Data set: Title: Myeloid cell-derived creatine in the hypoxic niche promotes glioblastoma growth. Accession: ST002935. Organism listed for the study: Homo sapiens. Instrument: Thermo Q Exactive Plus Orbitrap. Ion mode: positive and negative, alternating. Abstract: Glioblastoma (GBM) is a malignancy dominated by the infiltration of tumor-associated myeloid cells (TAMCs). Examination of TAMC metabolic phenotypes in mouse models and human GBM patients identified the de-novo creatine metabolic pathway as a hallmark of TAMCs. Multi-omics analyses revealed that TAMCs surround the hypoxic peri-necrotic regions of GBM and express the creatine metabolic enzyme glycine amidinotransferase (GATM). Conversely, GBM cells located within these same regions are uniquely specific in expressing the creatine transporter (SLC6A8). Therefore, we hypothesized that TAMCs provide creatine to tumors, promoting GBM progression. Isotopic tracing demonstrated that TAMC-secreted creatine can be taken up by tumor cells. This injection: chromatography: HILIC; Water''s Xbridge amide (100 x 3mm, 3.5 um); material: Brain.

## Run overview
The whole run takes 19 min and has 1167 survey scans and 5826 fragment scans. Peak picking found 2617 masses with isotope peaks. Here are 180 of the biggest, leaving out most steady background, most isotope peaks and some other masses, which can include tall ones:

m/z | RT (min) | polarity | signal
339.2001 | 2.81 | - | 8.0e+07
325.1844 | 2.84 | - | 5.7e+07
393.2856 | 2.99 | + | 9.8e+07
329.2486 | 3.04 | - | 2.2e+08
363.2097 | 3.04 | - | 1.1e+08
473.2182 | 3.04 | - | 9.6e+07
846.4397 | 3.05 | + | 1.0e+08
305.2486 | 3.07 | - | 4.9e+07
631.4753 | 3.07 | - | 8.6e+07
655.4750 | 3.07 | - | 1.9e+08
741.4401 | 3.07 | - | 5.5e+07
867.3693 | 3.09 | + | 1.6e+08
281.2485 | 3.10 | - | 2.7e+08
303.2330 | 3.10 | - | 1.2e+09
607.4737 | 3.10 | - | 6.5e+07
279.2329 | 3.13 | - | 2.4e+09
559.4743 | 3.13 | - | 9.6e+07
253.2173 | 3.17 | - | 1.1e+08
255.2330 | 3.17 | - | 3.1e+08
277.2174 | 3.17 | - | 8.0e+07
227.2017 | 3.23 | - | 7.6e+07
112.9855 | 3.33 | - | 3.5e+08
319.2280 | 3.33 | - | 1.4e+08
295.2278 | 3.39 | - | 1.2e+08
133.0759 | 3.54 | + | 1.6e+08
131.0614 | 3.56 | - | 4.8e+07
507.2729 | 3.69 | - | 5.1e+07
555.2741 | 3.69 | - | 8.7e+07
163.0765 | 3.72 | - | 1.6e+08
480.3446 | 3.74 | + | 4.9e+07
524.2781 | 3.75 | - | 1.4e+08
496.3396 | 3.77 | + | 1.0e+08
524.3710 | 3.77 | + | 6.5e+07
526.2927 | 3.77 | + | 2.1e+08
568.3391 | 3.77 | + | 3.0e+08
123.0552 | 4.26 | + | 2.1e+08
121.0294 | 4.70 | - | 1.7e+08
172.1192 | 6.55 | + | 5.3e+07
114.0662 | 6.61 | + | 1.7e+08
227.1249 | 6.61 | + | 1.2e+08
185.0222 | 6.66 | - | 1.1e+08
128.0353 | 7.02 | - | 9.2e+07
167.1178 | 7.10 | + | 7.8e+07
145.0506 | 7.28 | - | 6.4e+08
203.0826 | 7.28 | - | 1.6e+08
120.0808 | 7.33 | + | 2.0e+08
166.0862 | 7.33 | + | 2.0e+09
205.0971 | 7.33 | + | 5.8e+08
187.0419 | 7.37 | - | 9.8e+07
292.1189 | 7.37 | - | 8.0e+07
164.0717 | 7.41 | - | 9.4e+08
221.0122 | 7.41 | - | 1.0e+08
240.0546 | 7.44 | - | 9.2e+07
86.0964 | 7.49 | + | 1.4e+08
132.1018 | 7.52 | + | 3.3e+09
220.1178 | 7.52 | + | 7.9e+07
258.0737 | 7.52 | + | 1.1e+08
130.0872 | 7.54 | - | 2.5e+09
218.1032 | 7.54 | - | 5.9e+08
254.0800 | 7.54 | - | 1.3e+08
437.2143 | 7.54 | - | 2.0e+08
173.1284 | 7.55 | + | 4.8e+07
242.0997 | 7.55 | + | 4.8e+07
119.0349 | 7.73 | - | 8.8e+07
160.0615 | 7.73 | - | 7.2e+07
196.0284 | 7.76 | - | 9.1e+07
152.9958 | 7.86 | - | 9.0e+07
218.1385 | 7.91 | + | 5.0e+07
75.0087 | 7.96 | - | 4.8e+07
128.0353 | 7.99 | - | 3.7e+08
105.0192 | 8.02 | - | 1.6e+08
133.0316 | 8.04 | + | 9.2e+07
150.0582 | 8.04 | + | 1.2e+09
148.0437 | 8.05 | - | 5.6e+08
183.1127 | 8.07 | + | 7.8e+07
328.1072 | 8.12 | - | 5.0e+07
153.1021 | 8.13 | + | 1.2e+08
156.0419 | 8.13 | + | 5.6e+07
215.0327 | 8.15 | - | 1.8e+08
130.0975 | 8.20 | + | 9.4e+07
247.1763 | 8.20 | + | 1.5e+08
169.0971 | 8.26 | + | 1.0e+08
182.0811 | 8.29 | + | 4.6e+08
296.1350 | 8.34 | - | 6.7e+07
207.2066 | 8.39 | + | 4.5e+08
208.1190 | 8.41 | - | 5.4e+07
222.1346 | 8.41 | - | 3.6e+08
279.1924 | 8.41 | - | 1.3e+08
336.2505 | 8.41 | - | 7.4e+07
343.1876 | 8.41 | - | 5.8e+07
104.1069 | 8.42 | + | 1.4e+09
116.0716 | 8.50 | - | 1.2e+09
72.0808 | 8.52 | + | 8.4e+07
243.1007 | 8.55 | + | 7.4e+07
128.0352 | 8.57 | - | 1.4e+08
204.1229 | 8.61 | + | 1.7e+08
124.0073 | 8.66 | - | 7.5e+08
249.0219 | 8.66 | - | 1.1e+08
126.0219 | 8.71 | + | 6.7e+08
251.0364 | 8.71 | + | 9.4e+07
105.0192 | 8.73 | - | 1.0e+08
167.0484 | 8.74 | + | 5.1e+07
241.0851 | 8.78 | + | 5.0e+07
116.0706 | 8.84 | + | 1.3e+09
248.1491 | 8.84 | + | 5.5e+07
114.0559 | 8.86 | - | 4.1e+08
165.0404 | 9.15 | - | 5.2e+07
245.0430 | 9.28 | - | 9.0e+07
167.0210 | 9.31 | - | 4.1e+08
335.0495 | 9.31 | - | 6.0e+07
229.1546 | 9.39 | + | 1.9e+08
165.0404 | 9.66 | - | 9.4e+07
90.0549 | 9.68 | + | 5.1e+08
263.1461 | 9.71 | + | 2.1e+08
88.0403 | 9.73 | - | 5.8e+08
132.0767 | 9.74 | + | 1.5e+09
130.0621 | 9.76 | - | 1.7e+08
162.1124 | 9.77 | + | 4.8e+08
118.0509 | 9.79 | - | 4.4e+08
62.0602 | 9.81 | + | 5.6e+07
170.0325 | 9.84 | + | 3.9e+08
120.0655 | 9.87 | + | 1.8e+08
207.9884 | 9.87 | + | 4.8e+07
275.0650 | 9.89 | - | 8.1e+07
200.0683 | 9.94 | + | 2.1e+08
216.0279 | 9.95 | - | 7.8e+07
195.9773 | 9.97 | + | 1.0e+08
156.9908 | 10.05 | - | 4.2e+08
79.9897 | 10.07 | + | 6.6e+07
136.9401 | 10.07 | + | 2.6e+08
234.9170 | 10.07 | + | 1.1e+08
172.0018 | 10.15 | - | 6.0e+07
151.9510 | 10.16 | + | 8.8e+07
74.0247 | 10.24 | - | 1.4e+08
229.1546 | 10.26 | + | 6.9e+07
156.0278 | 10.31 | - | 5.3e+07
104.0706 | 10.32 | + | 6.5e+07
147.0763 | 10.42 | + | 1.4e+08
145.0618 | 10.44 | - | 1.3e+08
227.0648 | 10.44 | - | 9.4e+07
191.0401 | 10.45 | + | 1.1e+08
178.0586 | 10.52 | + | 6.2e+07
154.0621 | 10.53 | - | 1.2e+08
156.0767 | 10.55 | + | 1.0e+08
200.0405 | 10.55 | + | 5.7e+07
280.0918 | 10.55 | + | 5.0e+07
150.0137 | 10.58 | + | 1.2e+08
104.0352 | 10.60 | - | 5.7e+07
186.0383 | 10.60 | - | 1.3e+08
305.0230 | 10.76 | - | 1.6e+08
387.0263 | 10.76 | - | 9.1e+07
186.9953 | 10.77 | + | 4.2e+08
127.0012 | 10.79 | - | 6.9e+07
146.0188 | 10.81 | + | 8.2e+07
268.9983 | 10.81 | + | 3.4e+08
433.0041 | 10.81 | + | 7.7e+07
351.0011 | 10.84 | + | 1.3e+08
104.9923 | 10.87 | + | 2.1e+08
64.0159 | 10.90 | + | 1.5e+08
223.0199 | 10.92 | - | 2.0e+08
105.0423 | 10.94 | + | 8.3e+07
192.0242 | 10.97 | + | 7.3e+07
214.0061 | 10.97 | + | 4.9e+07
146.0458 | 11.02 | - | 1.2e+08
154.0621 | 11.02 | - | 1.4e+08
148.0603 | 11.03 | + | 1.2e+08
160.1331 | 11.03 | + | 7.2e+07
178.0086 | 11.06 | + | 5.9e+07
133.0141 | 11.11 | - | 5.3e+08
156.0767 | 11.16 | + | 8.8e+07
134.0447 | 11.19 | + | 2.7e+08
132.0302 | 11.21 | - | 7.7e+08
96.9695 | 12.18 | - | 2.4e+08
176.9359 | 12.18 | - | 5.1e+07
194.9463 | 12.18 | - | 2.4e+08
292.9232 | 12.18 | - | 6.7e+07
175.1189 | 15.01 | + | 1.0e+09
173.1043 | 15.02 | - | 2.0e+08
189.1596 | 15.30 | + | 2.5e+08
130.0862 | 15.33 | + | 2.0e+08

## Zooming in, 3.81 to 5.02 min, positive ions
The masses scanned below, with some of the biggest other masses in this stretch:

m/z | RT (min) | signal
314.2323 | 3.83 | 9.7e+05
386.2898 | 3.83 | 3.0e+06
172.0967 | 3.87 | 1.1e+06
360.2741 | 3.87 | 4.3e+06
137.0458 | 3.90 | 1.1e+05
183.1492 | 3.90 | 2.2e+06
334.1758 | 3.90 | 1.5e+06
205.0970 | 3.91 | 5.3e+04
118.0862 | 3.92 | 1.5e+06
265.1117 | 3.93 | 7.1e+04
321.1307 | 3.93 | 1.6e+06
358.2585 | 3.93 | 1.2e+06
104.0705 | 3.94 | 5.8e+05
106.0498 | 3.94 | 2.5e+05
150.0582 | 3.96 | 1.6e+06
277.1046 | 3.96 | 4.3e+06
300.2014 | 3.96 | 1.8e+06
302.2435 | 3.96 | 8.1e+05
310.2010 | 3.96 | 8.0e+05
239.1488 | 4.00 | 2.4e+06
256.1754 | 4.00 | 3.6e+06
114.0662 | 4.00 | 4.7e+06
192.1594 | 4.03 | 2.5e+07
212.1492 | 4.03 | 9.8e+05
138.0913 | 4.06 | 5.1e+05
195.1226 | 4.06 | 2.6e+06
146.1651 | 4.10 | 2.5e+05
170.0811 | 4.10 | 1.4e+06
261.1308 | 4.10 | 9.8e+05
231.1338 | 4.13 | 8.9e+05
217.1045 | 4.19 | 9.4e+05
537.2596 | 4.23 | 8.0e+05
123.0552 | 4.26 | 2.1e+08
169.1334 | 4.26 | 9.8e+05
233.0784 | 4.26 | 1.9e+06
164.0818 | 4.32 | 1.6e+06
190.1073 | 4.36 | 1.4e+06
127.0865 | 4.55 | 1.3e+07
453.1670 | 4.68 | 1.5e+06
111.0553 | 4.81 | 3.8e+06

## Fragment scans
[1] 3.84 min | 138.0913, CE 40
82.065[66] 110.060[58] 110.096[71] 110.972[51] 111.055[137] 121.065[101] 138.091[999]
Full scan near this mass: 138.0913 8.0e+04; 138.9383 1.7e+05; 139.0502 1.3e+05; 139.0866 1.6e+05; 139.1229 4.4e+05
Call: Ion C8H12NO+, likely [M+H]+ of C8H11NO; structure open. (p = 0.83).
Candidates for C8H11NO [M+H]+, with the chance of each: 7-ethenyl-5-azaspiro[2.4]heptan-4-one, C=CC1CNC(=O)C12CC2, p=20% | Tyramine, NCCc1ccc(O)cc1, p=9% | 5-buta-1,2-dienylpyrrolidin-2-one, CC=C=CC1CCC(=O)N1, p=6% | other, p=65%
Fragment ions: 138.091 C8H12NO+ precursor | 121.065 C8H9O+ (NH3 lost) | 110.096 C7H12N+ (CO lost) | 110.060 C6H8NO+ (C2H4 lost) | 82.065 C5H8N+ (C3H4O lost)

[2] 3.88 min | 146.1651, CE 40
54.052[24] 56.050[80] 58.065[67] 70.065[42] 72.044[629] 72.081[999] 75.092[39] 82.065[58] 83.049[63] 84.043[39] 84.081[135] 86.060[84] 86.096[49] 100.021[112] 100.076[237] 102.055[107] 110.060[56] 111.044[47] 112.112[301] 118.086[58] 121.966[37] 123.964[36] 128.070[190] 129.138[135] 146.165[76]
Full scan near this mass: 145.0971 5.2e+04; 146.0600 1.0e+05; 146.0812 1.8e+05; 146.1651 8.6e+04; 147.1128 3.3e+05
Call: Ion C7H20N3+, likely [M+H]+ of C7H19N3; structure open. The spectrum may be mixed.

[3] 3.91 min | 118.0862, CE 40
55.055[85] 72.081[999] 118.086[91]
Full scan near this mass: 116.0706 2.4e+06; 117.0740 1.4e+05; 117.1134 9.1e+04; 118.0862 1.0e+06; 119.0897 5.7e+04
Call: Ion formula C5H12NO2+; adduct and structure open. (p = 1.00).
Fragment ions: 118.086 C5H12NO2+ precursor | 72.081 C4H10N+ (CH2O2 lost) | 55.055 C4H7+ (CH5NO2 lost)

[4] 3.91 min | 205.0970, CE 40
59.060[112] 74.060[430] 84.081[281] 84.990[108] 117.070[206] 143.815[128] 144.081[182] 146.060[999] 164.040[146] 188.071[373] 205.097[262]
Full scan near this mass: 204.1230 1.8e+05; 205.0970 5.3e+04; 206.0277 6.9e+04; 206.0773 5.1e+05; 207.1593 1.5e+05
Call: [M+H]+ of C11H12N2O2; a weak lead is Tryptophan, NC(Cc1c[nH]c2ccccc12)C(=O)O or something close to it. (p = 0.61).
Candidates for C11H12N2O2 [M+H]+, with the chance of each: Tryptophan, NC(Cc1c[nH]c2ccccc12)C(=O)O, p=25% | other, p=75%
Fragment ions: 205.097 C11H13N2O2+ precursor | 188.071 C11H10NO2+ (NH3 lost) | 146.060 C9H8NO+ (C2H5NO lost) | 144.081 C10H10N+ (CH3NO2 lost) | 117.070 C9H9+ (C2H4N2O2 lost) | 84.081 C5H10N+ | 74.060 C3H8NO+ | 59.060 C2H7N2+

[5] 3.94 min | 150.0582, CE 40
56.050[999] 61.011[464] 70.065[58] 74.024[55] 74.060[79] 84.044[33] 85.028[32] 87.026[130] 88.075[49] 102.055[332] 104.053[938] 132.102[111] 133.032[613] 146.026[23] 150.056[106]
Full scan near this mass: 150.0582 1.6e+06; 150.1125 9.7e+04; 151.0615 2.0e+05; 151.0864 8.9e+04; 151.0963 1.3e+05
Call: C5H11NO2S, seen as [M+H]+. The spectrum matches Methionine, CSCCC(N)C(=O)O (MSI level 2).
Fragment ions: 133.032 C5H9O2S+ (NH3 lost) | 104.053 C4H10NS+ (CH2O2 lost) | 102.055 C4H8NO2+ (CH4S lost) | 87.026 C4H7S+ (CH5NO2 lost) | 85.028 C4H5O2+ | 84.044 C4H6NO+ | 74.060 C3H8NO+ (C2H4OS lost) | 74.024 C2H4NO2+ (C3H8S lost) | 61.011 C2H5S+ (C3H7NO2 lost) | 56.050 C3H6N+ (C2H6O2S lost)

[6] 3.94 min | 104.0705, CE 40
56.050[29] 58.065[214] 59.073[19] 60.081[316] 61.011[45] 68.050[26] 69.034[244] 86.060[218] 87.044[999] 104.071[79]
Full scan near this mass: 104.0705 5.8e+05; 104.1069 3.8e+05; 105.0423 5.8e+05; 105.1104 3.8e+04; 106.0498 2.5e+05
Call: Ion C4H10NO2+, likely [M+H]+ of C4H9NO2; structure open. (p = 0.93).
Candidates for C4H9NO2 [M+H]+, with the chance of each: gamma-Aminobutyric acid, NCCCC(=O)O, p=36% | other, p=64%
Fragment ions: 104.071 C4H10NO2+ precursor | 87.044 C4H7O2+ (NH3 lost) | 86.060 C4H8NO+ (H2O lost) | 69.034 C4H5O+ (H2O + NH3 lost) | 60.081 C3H10N+ (CO2 lost) | 58.065 C3H8N+ (CH2O2 lost)

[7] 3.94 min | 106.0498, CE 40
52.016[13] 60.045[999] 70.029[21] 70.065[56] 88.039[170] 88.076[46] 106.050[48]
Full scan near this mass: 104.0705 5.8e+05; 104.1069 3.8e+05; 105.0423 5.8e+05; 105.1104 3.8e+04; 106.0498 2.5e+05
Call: Ion formula C3H8NO3+; adduct and structure open. (p = 1.00).
Fragment ions: 106.050 C3H8NO3+ precursor | 88.039 C3H6NO2+ (H2O lost) | 60.045 C2H6NO+ (CH2O2 lost)

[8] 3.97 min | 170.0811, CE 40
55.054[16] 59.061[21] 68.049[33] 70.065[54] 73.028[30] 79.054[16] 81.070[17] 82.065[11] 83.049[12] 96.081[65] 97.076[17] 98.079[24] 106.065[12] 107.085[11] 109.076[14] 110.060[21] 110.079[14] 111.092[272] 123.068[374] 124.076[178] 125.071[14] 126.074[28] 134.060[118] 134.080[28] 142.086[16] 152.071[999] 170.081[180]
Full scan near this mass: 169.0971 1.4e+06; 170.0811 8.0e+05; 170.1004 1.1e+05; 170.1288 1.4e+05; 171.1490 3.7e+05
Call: [M+H]+ of C8H11NO3; best candidate, uncertain: pyridoxine, Cc1ncc(CO)c(CO)c1O. (p = 0.69).
Candidates for C8H11NO3 [M+H]+, with the chance of each: pyridoxine, Cc1ncc(CO)c(CO)c1O, p=69% | other, p=31%
Fragment ions: 170.081 C8H12NO3+ precursor | 152.071 C8H10NO2+ (H2O lost) | 134.060 C8H8NO+ (2 H2O lost) | 124.076 C7H10NO+ (CH2O2 lost) | 123.068 C7H9NO+• | 96.081 C6H10N+ (C2H2O3 lost) | 70.065 C4H8N+

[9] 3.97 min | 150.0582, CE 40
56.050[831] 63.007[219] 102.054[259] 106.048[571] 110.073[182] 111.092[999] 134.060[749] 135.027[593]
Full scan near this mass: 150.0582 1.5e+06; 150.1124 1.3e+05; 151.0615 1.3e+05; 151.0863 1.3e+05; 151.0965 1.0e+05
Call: Ion formula C5H12NO2S+; adduct and structure open. Some main peaks are unassigned, so the spectrum may be mixed.

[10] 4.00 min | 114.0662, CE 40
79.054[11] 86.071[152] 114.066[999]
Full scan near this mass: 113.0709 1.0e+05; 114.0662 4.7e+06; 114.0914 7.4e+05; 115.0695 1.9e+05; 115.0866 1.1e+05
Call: [M+H]+ of C4H7N3O; best candidate, uncertain: Creatinine, CN1CC(=O)NC1=N. This scan alone may not settle the call. (p = 0.50).
Candidates, with the chance of each: Creatinine, CN1CC(=O)NC1=N as [M+H]+, p=50% | Creatine, CN(CC(=O)O)C(=N)N as [M+H-H2O]+, p=6% | other, p=44%
Fragment ions: 114.066 C4H8N3O+ precursor | 86.071 C3H8N3+ (CO lost)

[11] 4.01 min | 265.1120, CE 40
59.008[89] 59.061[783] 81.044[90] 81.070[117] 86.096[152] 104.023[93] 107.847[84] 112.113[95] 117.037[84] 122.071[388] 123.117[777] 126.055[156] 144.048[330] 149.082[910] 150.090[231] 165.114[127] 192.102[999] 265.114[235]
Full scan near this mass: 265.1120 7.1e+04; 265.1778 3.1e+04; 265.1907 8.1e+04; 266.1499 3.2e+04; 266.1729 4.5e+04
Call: Best ion formula, uncertain: C12H17N4OS+. This spectrum alone may not be enough to confirm it. (p = 0.78) The spectrum may be mixed.
Fragment ions: 265.114 C12H17N4OS+ precursor | 165.114 C8H13N4+ (C4H4OS lost) | 150.090 C7H10N4+• | 149.082 C7H9N4+ | 144.048 C6H10NOS+ | 123.117 C9H15+ | 122.071 C6H8N3+ | 117.037 C5H9OS+ | 86.096 C5H12N+ | 81.070 C6H9+ | 81.044 C4H5N2+ | 59.061 C2H7N2+

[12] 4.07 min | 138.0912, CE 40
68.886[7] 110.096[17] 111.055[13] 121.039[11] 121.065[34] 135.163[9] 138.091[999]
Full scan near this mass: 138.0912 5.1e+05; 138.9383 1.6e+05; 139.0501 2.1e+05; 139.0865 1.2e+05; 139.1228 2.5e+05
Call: Ion C8H12NO+, likely [M+H]+ of C8H11NO; structure open. (p = 0.89).
Candidates for C8H11NO [M+H]+, with the chance of each: 7-aminotricyclo[2.2.1.02,6]heptane-1-carbaldehyde, NC1C2CC3C(C2)C13C=O, p=14% | other, p=86%
Fragment ions: 138.091 C8H12NO+ precursor | 121.065 C8H9O+ (NH3 lost) | 110.096 C7H12N+ (CO lost)

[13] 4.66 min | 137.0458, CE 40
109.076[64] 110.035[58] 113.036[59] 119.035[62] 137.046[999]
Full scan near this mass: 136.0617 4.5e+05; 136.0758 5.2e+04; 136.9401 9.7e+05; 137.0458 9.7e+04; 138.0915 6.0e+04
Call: Ion C5H5N4O+, likely [M+H]+ of C5H4N4O; structure open. The spectrum may be mixed.

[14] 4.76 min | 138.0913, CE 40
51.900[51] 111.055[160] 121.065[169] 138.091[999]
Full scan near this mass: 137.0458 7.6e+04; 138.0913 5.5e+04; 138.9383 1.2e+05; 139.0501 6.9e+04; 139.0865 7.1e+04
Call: Ion formula C8H12NO+; adduct and structure open.

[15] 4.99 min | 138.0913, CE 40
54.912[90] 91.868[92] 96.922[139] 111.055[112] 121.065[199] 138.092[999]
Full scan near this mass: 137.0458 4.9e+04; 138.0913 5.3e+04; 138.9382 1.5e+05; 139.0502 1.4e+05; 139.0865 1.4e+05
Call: Ion formula C8H12NO+; adduct and structure open. The spectrum may be mixed.

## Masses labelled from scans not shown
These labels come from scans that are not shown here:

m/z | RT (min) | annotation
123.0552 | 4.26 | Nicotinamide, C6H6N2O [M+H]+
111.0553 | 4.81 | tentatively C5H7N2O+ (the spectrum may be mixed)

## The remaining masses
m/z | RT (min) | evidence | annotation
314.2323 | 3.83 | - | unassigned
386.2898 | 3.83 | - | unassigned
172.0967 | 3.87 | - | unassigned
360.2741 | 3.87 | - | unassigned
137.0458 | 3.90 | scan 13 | probably C5H4N4O [M+H]+ (the spectrum may be mixed)
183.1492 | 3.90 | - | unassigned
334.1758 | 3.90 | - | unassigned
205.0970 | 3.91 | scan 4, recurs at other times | tentatively Tryptophan or an isomer, C11H12N2O2 [M+H]+ (perhaps background, or a peak's tail)
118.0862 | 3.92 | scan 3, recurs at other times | C5H12NO2+ (perhaps background, or a peak's tail)
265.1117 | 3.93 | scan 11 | tentatively C12H17N4OS+ (the spectrum may be mixed)
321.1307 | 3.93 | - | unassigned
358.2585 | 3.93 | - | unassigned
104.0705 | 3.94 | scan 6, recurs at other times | probably C4H9NO2 [M+H]+ (perhaps background, or a peak's tail)
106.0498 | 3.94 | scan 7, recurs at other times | C3H8NO3+ (perhaps background, or a peak's tail)
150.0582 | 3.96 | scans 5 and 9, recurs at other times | putatively Methionine, C5H11NO2S [M+H]+ (perhaps background, or a peak's tail)
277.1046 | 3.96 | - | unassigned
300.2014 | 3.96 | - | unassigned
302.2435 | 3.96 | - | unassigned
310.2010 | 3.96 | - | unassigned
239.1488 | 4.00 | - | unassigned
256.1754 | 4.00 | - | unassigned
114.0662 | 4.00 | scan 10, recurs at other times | tentatively Creatinine, C4H7N3O [M+H]+ (perhaps background, or a peak's tail)
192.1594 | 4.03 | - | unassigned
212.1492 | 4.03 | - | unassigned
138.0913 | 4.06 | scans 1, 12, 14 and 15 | probably C8H11NO [M+H]+
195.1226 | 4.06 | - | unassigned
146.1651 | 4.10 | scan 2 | probably C7H19N3 [M+H]+ (the spectrum may be mixed)
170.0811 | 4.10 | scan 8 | tentatively pyridoxine, C8H11NO3 [M+H]+
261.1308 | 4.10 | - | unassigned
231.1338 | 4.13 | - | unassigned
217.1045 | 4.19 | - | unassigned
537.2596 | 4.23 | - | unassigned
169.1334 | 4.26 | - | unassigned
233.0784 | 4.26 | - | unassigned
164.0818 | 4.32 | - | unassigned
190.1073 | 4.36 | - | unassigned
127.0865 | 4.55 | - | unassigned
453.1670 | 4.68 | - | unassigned